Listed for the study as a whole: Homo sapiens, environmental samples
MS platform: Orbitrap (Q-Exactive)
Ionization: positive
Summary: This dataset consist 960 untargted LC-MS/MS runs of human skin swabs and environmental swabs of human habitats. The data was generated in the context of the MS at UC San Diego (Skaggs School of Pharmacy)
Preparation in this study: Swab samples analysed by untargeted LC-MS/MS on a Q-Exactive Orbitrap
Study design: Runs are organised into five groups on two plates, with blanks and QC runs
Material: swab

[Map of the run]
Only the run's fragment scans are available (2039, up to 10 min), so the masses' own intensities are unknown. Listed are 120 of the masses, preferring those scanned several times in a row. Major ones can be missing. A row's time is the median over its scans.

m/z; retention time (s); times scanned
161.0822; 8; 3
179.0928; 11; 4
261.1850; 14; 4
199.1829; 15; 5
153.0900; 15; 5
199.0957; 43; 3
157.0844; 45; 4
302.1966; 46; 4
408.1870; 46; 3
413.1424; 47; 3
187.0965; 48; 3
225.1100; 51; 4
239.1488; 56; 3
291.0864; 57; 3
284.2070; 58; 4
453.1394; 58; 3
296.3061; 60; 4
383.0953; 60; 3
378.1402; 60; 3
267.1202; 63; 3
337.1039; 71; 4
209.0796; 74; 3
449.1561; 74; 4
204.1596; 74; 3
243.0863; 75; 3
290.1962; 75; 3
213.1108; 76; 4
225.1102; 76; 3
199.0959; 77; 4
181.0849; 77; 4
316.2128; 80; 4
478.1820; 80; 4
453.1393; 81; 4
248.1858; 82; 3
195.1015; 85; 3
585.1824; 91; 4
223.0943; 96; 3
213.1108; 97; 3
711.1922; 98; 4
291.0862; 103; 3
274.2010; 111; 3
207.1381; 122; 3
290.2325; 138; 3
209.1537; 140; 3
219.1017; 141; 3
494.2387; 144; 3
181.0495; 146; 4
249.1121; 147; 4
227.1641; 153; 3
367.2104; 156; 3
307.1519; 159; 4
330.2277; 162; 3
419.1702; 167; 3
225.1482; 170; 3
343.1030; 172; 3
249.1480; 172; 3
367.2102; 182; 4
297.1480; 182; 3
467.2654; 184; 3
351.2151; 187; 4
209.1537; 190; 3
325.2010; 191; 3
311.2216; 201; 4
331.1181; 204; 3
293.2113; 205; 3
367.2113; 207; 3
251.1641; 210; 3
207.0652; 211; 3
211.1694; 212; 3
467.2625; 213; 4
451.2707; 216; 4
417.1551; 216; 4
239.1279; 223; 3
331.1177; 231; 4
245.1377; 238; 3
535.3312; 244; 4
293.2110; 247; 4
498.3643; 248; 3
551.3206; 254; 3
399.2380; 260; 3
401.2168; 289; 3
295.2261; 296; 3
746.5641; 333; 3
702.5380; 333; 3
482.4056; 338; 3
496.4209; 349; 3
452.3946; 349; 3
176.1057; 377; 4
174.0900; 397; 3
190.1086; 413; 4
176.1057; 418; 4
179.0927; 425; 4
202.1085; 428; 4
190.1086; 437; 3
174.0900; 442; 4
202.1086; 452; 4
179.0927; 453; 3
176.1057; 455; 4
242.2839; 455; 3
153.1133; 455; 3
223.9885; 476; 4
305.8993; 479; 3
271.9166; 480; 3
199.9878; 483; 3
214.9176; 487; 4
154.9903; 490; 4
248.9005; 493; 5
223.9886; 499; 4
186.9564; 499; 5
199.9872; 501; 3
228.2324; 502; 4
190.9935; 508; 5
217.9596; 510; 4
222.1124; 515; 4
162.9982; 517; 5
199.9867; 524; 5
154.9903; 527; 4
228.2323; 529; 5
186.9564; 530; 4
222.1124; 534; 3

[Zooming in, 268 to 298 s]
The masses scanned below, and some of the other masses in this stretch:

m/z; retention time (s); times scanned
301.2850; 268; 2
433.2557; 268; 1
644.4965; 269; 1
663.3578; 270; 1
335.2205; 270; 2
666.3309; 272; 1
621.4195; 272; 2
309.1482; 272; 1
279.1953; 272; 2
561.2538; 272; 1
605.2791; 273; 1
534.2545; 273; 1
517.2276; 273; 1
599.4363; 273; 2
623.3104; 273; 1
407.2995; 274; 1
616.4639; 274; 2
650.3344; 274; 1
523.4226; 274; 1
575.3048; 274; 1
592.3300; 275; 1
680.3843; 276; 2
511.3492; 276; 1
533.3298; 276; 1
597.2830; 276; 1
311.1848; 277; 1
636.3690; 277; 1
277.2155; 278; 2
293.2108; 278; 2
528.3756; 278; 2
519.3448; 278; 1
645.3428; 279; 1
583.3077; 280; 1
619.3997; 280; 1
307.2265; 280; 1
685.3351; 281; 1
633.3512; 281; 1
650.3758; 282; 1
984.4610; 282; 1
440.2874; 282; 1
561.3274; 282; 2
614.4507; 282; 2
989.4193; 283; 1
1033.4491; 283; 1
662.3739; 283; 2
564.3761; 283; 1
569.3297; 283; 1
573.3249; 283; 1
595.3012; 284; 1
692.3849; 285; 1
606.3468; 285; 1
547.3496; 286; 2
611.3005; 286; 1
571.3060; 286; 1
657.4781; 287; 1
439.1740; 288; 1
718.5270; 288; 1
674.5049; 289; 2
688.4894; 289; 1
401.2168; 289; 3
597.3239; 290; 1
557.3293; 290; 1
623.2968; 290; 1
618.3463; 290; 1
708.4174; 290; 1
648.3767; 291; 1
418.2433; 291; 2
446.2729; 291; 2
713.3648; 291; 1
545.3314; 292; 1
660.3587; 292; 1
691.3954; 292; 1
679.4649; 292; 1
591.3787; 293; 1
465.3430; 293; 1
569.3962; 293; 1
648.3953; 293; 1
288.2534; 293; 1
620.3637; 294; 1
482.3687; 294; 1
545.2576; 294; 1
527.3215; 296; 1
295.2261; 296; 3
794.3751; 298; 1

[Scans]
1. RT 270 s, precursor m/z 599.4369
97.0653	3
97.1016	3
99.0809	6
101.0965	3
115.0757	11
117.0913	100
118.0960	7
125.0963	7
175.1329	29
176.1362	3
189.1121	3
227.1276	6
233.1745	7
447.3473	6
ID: PPG (10), CC(O)COC(C)COC(C)COC(C)COC(C)COC(C)COC(C)COC(C)COC(C)COC(C)CO or a close isomer (C30H62O11, [M+H]+). Class: Organooxygen compounds.
Peak formulas, by exact mass: 99.0809 C6H11O+ | 115.0757 C6H11O2+ | 117.0913 C6H13O2+ | 175.1329 C9H19O3+ | 227.1276 C12H19O4+ | 233.1745 C12H25O4+
Ranked candidates for C30H62O11 [M+H]+: PPG (10), CC(O)COC(C)COC(C)COC(C)COC(C)COC(C)COC(C)COC(C)COC(C)COC(C)CO: 49% | CC(O)COC(C)COC(C)COC(C)COC(C)COCC(C)OCC(C)OCC(C)OCC(C)OCC(C)O: 9% | not listed: 42%

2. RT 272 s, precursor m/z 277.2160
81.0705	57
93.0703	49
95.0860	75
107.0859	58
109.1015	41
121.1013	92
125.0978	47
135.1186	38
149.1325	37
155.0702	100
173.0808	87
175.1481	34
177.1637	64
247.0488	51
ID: Composition C18H29O2+; not identified further.
Peak formulas, by exact mass: 81.0705 C6H9+ | 93.0703 C7H9+ | 95.0860 C7H11+ | 107.0859 C8H11+ | 109.1015 C8H13+ | 121.1013 C9H13+ | 149.1325 C11H17+ | 175.1481 C13H19+ | 177.1637 C13H21+

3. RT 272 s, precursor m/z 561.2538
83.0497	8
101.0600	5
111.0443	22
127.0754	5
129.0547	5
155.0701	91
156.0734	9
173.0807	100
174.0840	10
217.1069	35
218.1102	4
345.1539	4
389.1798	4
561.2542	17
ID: Tentative formulas, best first: C26H41O13+, score 0.86. The first would be C26H40O13 as [M+H]+. If C26H41O13+: assigned product ions: 345.1539 C16H25O8+, 217.1069 C10H17O5+, 173.0807 C8H13O4+, 155.0701 C8H11O3+, 129.0547 C6H9O3+, 127.0754 C7H11O2+, 111.0443 C6H7O2+, 101.0600 C5H9O2+, 83.0497 C5H7O+. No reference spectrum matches.

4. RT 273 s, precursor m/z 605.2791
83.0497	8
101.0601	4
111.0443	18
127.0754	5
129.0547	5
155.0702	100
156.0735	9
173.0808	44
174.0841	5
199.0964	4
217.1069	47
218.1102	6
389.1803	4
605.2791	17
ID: Likely formula C28H44O14 ([M+H]+, ion C28H45O14+).
Peak formulas, by exact mass: 83.0497 C5H7O+ | 111.0443 C6H7O2+ | 127.0754 C7H11O2+ | 129.0547 C6H9O3+ | 155.0702 C8H11O3+ | 173.0808 C8H13O4+ | 217.1069 C10H17O5+ | 389.1803 C18H29O9+ | 605.2791 precursor

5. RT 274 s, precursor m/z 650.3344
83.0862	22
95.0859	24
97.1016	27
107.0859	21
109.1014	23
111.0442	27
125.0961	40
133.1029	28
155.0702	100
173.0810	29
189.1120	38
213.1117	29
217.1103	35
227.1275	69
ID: Low-mass fragments fit 155.0702 C8H11O3+, 111.0442 C6H7O2+, 109.1014 C8H13+, 107.0859 C8H11+, 97.1016 C7H13+, 95.0859 C7H11+, 83.0862 C6H11+. No formula scored well. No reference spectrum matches.

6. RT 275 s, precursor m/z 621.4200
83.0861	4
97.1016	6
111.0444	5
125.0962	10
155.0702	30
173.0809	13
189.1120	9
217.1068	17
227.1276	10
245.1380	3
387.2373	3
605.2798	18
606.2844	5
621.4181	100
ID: Comes out with scan 1, and the two masses fit one molecule, C30H62O11, as [M+H]+ there and [M+Na]+ here. [M+Na]+ of C30H62O11; probably PPG (10), CC(O)COC(C)COC(C)COC(C)COC(C)COC(C)COC(C)COC(C)COC(C)COC(C)CO or a near isomer. This ion alone may not settle the call.
Peak formulas, by exact mass: 83.0861 C6H11+ | 97.1016 C7H13+ | 111.0444 C6H7O2+ | 155.0702 C8H11O3+ | 173.0809 C8H13O4+ | 189.1120 C9H17O4+ | 217.1068 C10H17O5+ | 227.1276 C12H19O4+ | 245.1380 C12H21O5+ | 387.2373 C18H36NaO7+ | 621.4181 precursor

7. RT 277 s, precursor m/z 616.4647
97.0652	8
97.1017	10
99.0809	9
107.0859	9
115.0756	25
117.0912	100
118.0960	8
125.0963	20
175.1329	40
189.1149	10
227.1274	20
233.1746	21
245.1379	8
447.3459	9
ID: Appears at about the same time as scan 1, and together they fit one molecule, C30H62O11, as [M+H]+ there and [M+NH4]+ here. Tentatively PPG (10), CC(O)COC(C)COC(C)COC(C)COC(C)COC(C)COC(C)COC(C)COC(C)COC(C)CO (C30H62O11, [M+NH4]+).
Peak formulas, by exact mass: 97.0652 C6H9O+ | 97.1017 C7H13+ | 99.0809 C6H11O+ | 107.0859 C8H11+ | 115.0756 C6H11O2+ | 117.0912 C6H13O2+ | 175.1329 C9H19O3+ | 189.1149 C12H15NO+• | 227.1274 C12H19O4+ | 233.1746 C12H25O4+ | 245.1379 C12H21O5+
Ranked candidates for C30H62O11 [M+NH4]+: PPG (10), CC(O)COC(C)COC(C)COC(C)COC(C)COC(C)COC(C)COC(C)COC(C)COC(C)CO: 67% | CC(O)COC(C)COC(C)COC(C)COC(C)COCC(C)OCC(C)OCC(C)OCC(C)OCC(C)O: 7% | not listed: 26%

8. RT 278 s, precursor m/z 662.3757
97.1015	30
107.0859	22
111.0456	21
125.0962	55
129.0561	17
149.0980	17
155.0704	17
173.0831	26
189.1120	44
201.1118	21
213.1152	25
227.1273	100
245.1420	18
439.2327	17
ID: Best ion formula, uncertain: C32H56NO13+. This scan alone may not settle the call.
Peak formulas, by exact mass: 97.1015 C7H13+ | 107.0859 C8H11+ | 155.0704 C8H11O3+ | 173.0831 C11H11NO+• | 189.1120 C9H17O4+ | 201.1118 C10H17O4+ | 213.1152 C14H15NO+• | 227.1273 C12H19O4+ | 245.1420 C15H19NO2+• | 439.2327 C23H35O8+

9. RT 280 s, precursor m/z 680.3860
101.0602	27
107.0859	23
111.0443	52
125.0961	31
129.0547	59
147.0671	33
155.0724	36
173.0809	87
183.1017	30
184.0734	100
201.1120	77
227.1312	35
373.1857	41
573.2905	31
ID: Low-mass fragments fit 129.0547 C6H9O3+, 111.0443 C6H7O2+, 107.0859 C8H11+, 101.0602 C5H9O2+. No formula scored well. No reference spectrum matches.

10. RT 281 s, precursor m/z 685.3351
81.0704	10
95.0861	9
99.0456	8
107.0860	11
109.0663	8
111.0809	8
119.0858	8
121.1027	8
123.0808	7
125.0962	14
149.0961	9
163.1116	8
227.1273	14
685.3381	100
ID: Low-mass fragments fit 149.0961 C10H13O+, 119.0858 C9H11+, 111.0809 C7H11O+, 107.0860 C8H11+, 95.0861 C7H11+, 81.0704 C6H9+. No formula scored well. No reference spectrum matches.

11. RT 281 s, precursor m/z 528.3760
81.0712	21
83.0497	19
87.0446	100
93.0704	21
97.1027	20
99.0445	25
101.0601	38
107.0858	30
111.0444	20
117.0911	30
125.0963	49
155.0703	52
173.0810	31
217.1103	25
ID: Low-mass fragments fit 155.0703 C8H11O3+, 117.0911 C6H13O2+, 111.0444 C6H7O2+, 107.0858 C8H11+, 101.0601 C5H9O2+, 99.0445 C5H7O2+, 93.0704 C7H9+, 87.0446 C4H7O2+, 83.0497 C5H7O+. No formula scored well. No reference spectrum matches.

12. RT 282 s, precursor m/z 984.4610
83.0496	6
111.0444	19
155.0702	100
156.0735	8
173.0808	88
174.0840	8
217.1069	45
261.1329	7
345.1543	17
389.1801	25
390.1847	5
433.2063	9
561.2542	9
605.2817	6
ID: Low-mass fragments fit 155.0702 C8H11O3+, 111.0444 C6H7O2+, 83.0496 C5H7O+. No formula scored well. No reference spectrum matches.

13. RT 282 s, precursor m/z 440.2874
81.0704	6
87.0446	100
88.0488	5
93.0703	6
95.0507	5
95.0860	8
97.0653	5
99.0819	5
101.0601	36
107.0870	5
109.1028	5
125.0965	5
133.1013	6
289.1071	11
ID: Low-mass fragments fit 133.1013 C10H13+, 101.0601 C5H9O2+, 97.0653 C6H9O+, 95.0860 C7H11+, 93.0703 C7H9+, 87.0446 C4H7O2+, 81.0704 C6H9+. Tentative formulas, best first: C20H42NO9+, score 0.08. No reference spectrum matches.

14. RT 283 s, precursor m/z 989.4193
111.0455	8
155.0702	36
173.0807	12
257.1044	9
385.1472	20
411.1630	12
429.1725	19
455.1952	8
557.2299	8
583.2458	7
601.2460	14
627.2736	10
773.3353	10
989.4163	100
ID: Low-mass fragments fit 155.0702 C8H11O3+. No formula scored well. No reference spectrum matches.

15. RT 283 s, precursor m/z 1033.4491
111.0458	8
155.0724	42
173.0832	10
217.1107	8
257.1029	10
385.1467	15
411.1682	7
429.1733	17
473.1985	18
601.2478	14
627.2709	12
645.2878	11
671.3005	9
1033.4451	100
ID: Best ion formula, uncertain: C48H73O24+. This ion alone may not settle the call.

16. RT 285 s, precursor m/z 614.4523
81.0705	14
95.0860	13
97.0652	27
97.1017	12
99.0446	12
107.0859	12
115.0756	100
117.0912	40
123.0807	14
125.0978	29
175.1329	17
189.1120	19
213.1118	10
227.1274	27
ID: Low-mass fragments fit 117.0912 C6H13O2+, 115.0756 C6H11O2+, 107.0859 C8H11+, 99.0446 C5H7O2+, 97.1017 C7H13+, 97.0652 C6H9O+, 95.0860 C7H11+, 81.0705 C6H9+. Tentative formulas, best first: C36H60N3O5+, score 0.25. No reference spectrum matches.

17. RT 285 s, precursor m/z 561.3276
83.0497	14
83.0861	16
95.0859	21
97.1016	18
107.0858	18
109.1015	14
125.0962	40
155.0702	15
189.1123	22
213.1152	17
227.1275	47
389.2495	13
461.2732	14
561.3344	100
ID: Tentative formulas, best first: C28H49O11+, score 0.71. The first would be C28H48O11 as [M+H]+. If C28H49O11+: assigned product ions: 461.2732 C23H41O9+, 227.1275 C12H19O4+, 189.1123 C9H17O4+, 155.0702 C8H11O3+, 109.1015 C8H13+, 107.0858 C8H11+, 97.1016 C7H13+, 95.0859 C7H11+, 83.0861 C6H11+, 83.0497 C5H7O+. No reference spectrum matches.

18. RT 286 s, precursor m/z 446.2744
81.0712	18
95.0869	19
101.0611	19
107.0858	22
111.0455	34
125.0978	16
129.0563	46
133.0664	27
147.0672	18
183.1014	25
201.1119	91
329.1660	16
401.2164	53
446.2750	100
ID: Best ion formula, uncertain: C22H40NO8+. This scan alone may not settle the call.

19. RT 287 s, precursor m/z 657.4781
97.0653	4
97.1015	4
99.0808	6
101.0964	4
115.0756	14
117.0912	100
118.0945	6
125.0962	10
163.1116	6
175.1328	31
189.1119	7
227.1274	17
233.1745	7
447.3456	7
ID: [M+H]+ of C33H68O12, probably PPG (11), CC(O)COC(C)COC(C)COC(C)COC(C)COC(C)COC(C)COC(C)COC(C)COC(C)COC(C)CO. Class: Organooxygen compounds. This scan alone may not settle the call.
Peak formulas, by exact mass: 97.0653 C6H9O+ | 97.1015 C7H13+ | 99.0808 C6H11O+ | 115.0756 C6H11O2+ | 117.0912 C6H13O2+ | 163.1116 C11H15O+ | 175.1328 C9H19O3+ | 189.1119 C9H17O4+ | 227.1274 C12H19O4+ | 233.1745 C12H25O4+
Ranked candidates for C33H68O12 [M+H]+: PPG (11), CC(O)COC(C)COC(C)COC(C)COC(C)COC(C)COC(C)COC(C)COC(C)COC(C)COC(C)CO: 82% | not listed: 18%

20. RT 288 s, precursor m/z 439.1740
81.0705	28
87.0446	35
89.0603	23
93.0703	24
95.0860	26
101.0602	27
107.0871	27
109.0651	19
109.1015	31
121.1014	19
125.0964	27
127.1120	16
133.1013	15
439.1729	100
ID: Likely formula C20H32O8 ([M+K]+, ion C20H32KO8+). This ion alone may not settle the call.
Peak formulas, by exact mass: 81.0705 C6H9+ | 87.0446 C4H7O2+ | 89.0603 C4H9O2+ | 93.0703 C7H9+ | 95.0860 C7H11+ | 101.0602 C5H9O2+ | 109.0651 C7H9O+ | 109.1015 C8H13+ | 121.1014 C9H13+ | 127.1120 C8H15O+ | 133.1013 C10H13+ | 439.1729 precursor

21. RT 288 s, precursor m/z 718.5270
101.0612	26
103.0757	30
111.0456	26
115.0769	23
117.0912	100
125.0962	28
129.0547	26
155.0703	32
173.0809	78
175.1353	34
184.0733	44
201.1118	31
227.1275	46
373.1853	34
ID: Low-mass fragments fit 155.0703 C8H11O3+, 129.0547 C6H9O3+, 117.0912 C6H13O2+, 103.0757 C5H11O2+. Tentative formulas, best first: C42H72NO8+, score 0.30. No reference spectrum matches.

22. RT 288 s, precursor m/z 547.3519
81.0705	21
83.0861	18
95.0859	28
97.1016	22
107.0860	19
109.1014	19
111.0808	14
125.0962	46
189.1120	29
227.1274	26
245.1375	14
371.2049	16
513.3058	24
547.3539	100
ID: Low-mass fragments fit 111.0808 C7H11O+, 109.1014 C8H13+, 107.0860 C8H11+, 97.1016 C7H13+, 95.0859 C7H11+, 83.0861 C6H11+, 81.0705 C6H9+. No formula scored well. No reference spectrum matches.

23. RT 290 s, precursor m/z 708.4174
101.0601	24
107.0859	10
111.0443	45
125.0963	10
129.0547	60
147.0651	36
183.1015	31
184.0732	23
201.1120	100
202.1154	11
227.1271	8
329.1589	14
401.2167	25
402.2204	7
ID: Likely formula C34H58O14 ([M+NH4]+, ion C34H62NO14+).
Peak formulas, by exact mass: 101.0601 C5H9O2+ | 107.0859 C8H11+ | 111.0443 C6H7O2+ | 129.0547 C6H9O3+ | 147.0651 C6H11O4+ | 183.1015 C10H15O3+ | 201.1120 C10H17O4+ | 227.1271 C12H19O4+ | 329.1589 C16H25O7+ | 401.2167 C20H33O8+
Ranked candidates for C34H58O14 [M+NH4]+: O=C(CCCCC(=O)OCCCCOC(=O)CCCCC(=O)OCCCCOC(=O)CCCCC(=O)OCCCCO)OCCCCO (in silico): 14% | not listed: 86%

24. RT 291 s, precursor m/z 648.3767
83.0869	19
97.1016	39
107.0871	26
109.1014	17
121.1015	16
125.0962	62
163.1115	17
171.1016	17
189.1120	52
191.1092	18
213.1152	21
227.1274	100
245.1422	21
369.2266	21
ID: Low-mass fragments fit 171.1016 C9H15O3+, 121.1015 C9H13+, 109.1014 C8H13+, 97.1016 C7H13+. No formula scored well. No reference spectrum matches.

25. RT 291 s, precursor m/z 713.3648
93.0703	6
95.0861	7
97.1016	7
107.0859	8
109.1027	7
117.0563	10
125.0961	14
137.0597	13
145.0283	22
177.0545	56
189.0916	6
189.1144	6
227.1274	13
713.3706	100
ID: Low-mass fragments fit 107.0859 C8H11+, 97.1016 C7H13+, 95.0861 C7H11+, 93.0703 C7H9+. Tentative formulas, best first: C38H53N2O11+, score 0.18. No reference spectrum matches.

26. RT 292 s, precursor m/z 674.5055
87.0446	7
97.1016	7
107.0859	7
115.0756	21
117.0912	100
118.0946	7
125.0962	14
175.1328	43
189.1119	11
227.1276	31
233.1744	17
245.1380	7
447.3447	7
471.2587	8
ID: Appears at about the same time as scan 19, and the two masses fit one molecule, C33H68O12, as [M+H]+ there and [M+NH4]+ here. [M+NH4]+ of C33H68O12; probably PPG (11), CC(O)COC(C)COC(C)COC(C)COC(C)COC(C)COC(C)COC(C)COC(C)COC(C)COC(C)CO or a near isomer. Class: Organooxygen compounds. This scan alone may not settle the call.
Peak formulas, by exact mass: 87.0446 C4H7O2+ | 97.1016 C7H13+ | 107.0859 C8H11+ | 115.0756 C6H11O2+ | 117.0912 C6H13O2+ | 175.1328 C9H19O3+ | 189.1119 C9H17O4+ | 227.1276 C12H19O4+ | 233.1744 C12H25O4+ | 245.1380 C12H21O5+
Ranked candidates for C33H68O12 [M+NH4]+: PPG (11), CC(O)COC(C)COC(C)COC(C)COC(C)COC(C)COC(C)COC(C)COC(C)COC(C)COC(C)CO: 37% | not listed: 63%

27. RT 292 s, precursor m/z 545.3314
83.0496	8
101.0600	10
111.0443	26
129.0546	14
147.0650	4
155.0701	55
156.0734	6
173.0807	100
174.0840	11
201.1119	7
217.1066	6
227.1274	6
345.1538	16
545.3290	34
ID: Best ion formula, uncertain: C28H49O10+.
Peak formulas, by exact mass: 83.0496 C5H7O+ | 101.0600 C5H9O2+ | 111.0443 C6H7O2+ | 129.0546 C6H9O3+ | 147.0650 C6H11O4+ | 155.0701 C8H11O3+ | 173.0807 C8H13O4+ | 201.1119 C10H17O4+ | 217.1066 C10H17O5+ | 227.1274 C12H19O4+ | 345.1538 C16H25O8+ | 545.3290 precursor

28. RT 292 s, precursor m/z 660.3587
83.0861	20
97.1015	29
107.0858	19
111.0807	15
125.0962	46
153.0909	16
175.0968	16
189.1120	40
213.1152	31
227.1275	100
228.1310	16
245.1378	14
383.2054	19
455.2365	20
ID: Best ion formula, uncertain: C32H54NO13+. The call may need more than this one scan.
Peak formulas, by exact mass: 83.0861 C6H11+ | 97.1015 C7H13+ | 107.0858 C8H11+ | 111.0807 C7H11O+ | 153.0909 C9H13O2+ | 175.0968 C8H15O4+ | 189.1120 C9H17O4+ | 213.1152 C14H15NO+• | 227.1275 C12H19O4+ | 245.1378 C12H21O5+ | 383.2054 C20H31O7+

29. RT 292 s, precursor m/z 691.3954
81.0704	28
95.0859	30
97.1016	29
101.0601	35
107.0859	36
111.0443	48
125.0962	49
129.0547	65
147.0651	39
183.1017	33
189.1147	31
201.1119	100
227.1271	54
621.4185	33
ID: Low-mass fragments fit 129.0547 C6H9O3+, 111.0443 C6H7O2+, 107.0859 C8H11+, 101.0601 C5H9O2+, 97.1016 C7H13+, 95.0859 C7H11+, 81.0704 C6H9+. Tentative formulas, best first: C40H55N2O8+, score 0.13. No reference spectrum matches.

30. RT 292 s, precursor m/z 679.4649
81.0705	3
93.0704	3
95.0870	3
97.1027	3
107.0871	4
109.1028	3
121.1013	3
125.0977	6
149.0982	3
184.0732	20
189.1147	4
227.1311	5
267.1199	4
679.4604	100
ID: Low-mass fragments fit 121.1013 C9H13+, 93.0704 C7H9+, 81.0705 C6H9+. No formula scored well. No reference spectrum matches.

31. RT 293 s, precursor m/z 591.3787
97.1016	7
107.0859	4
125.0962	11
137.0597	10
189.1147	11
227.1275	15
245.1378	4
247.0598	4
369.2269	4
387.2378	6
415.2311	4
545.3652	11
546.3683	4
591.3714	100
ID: Low-mass fragments fit 107.0859 C8H11+, 97.1016 C7H13+. No formula scored well. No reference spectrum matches.

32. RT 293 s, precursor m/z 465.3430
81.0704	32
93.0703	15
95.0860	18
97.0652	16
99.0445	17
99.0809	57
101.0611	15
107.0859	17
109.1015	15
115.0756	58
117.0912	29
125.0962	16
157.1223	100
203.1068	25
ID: Best ion formula, uncertain: C24H49O8+.
Peak formulas, by exact mass: 81.0704 C6H9+ | 93.0703 C7H9+ | 95.0860 C7H11+ | 97.0652 C6H9O+ | 99.0445 C5H7O2+ | 99.0809 C6H11O+ | 107.0859 C8H11+ | 109.1015 C8H13+ | 115.0756 C6H11O2+ | 117.0912 C6H13O2+ | 157.1223 C9H17O2+ | 203.1068 C13H15O2+

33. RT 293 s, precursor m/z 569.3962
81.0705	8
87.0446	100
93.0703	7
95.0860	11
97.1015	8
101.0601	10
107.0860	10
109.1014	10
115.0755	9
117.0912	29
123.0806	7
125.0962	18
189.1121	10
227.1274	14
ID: Tentative formulas, best first: C32H58O6P+, score 0.56; C34H53N2O5+, score 0.15. The first would be C32H57O6P as [M+H]+. If C32H58O6P+: fragments: 117.0912 C6H13O2+, 115.0755 C6H11O2+, 109.1014 C8H13+, 107.0860 C8H11+, 101.0601 C5H9O2+, 97.1015 C7H13+, 95.0860 C7H11+, 93.0703 C7H9+, 87.0446 C4H7O2+, 81.0705 C6H9+. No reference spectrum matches.

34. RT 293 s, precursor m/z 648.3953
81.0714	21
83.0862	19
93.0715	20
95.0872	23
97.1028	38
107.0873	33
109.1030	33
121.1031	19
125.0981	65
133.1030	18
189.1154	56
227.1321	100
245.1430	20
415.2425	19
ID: Best ion formula, uncertain: C32H58NO12+. This scan alone may not settle the call. Much of the strong signal is not assigned to this ion.

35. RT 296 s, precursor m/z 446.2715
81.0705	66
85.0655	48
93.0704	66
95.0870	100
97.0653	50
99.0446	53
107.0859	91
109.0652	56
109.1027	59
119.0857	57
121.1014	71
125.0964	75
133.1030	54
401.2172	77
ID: Low-mass fragments fit 121.1014 C9H13+, 119.0857 C9H11+, 109.0652 C7H9O+, 107.0859 C8H11+, 99.0446 C5H7O2+, 97.0653 C6H9O+, 93.0704 C7H9+, 85.0655 C5H9O+, 81.0705 C6H9+. No formula scored well. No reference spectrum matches.

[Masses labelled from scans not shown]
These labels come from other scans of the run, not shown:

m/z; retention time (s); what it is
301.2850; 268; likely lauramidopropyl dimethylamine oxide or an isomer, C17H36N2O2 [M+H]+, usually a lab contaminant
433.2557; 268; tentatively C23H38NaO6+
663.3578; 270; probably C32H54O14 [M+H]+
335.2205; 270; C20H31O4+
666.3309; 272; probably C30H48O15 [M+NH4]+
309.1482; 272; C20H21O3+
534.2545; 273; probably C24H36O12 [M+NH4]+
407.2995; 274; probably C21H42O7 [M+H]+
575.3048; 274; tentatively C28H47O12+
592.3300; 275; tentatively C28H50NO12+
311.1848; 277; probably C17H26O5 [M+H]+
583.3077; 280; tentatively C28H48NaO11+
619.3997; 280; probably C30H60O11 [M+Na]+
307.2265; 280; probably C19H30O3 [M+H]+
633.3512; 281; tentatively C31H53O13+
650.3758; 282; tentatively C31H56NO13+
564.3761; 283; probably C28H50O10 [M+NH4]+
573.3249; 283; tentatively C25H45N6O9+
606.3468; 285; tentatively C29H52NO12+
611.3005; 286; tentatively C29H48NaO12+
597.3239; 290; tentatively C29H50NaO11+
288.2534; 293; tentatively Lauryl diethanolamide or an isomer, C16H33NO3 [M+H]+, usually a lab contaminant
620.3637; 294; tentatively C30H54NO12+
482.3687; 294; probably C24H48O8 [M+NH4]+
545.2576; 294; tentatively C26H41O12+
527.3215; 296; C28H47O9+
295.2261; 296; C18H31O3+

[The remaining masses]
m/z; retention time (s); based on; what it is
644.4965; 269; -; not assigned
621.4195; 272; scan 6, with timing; probably [M+Na]+ of the molecule that gives 599.4363 (PPG (10) or an isomer), usually a lab contaminant
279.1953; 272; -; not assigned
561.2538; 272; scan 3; not assigned
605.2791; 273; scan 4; probably C28H44O14 [M+H]+
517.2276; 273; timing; probably [M+H]+ of the molecule that gives 534.2545 (C24H36O12)
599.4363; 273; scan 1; PPG (10) or an isomer, C30H62O11 [M+H]+, usually a lab contaminant
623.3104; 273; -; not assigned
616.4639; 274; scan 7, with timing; probably [M+NH4]+ of the molecule that gives 599.4363 (PPG (10) or an isomer), usually a lab contaminant
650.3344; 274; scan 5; not assigned
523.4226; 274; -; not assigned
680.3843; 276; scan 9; not assigned
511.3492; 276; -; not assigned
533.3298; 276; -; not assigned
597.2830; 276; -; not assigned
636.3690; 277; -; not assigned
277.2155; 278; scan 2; C18H29O2+
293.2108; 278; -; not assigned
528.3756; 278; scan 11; not assigned
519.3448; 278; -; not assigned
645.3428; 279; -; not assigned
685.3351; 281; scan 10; not assigned
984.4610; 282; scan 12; not assigned
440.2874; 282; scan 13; not assigned
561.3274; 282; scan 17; not assigned
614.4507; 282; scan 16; not assigned
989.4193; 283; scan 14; not assigned
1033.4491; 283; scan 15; tentatively C48H73O24+
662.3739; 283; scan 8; tentatively C32H56NO13+
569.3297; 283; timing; probably [M+Na]+ of the molecule that gives 564.3761 (C28H50O10)
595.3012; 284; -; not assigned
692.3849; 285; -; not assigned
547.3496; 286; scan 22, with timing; probably [M+H]+ of the molecule that gives 564.3761 (C28H50O10)
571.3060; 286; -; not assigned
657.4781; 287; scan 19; likely PPG (11), C33H68O12 [M+H]+, usually a lab contaminant
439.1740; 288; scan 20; probably C20H32O8 [M+K]+
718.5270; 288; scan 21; not assigned
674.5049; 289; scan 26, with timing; probably [M+NH4]+ of the molecule that gives 657.4781 (likely PPG (11)), usually a lab contaminant
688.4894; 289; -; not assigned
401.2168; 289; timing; probably [M+H]+ of the molecule that gives 439.1740 (C20H32O8)
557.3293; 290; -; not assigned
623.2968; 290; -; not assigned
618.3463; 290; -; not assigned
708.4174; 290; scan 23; probably C34H58O14 [M+NH4]+
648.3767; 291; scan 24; not assigned
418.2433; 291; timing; probably [M+NH4]+ of the molecule that gives 439.1740 (C20H32O8)
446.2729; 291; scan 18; tentatively C22H40NO8+
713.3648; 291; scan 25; not assigned
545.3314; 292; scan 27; tentatively C28H49O10+
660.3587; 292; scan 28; tentatively C32H54NO13+
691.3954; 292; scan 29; not assigned
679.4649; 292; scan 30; not assigned
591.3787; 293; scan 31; not assigned
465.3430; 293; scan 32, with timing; probably [M+H]+ of the molecule that gives 482.3687 (C24H48O8)
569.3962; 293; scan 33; not assigned
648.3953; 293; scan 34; tentatively C32H58NO12+ (the spectrum may be mixed)
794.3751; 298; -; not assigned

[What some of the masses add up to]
- At 273 s, 2 masses probably come from one molecule, C24H36O12: 534.2545 [M+NH4]+ and 517.2276 [M+H]+.
- At 273 s, 3 masses probably come from one molecule, PPG (10) or an isomer (C30H62O11), usually a lab contaminant: 599.4363 [M+H]+, 621.4195 [M+Na]+ and 616.4639 [M+NH4]+.
- At 283 s, 3 masses probably come from one molecule, C28H50O10: 564.3761 [M+NH4]+, 547.3496 [M+H]+ and 569.3297 [M+Na]+.
- At 287 s, 2 masses probably come from one molecule, likely PPG (11) (C33H68O12), usually a lab contaminant: 657.4781 [M+H]+ and 674.5049 [M+NH4]+.
- At 288 s, 3 masses probably come from one molecule, C20H32O8: 439.1740 [M+K]+, 401.2168 [M+H]+ and 418.2433 [M+NH4]+.
- At 294 s, 2 masses probably come from one molecule, C24H48O8: 482.3687 [M+NH4]+ and 465.3430 [M+H]+.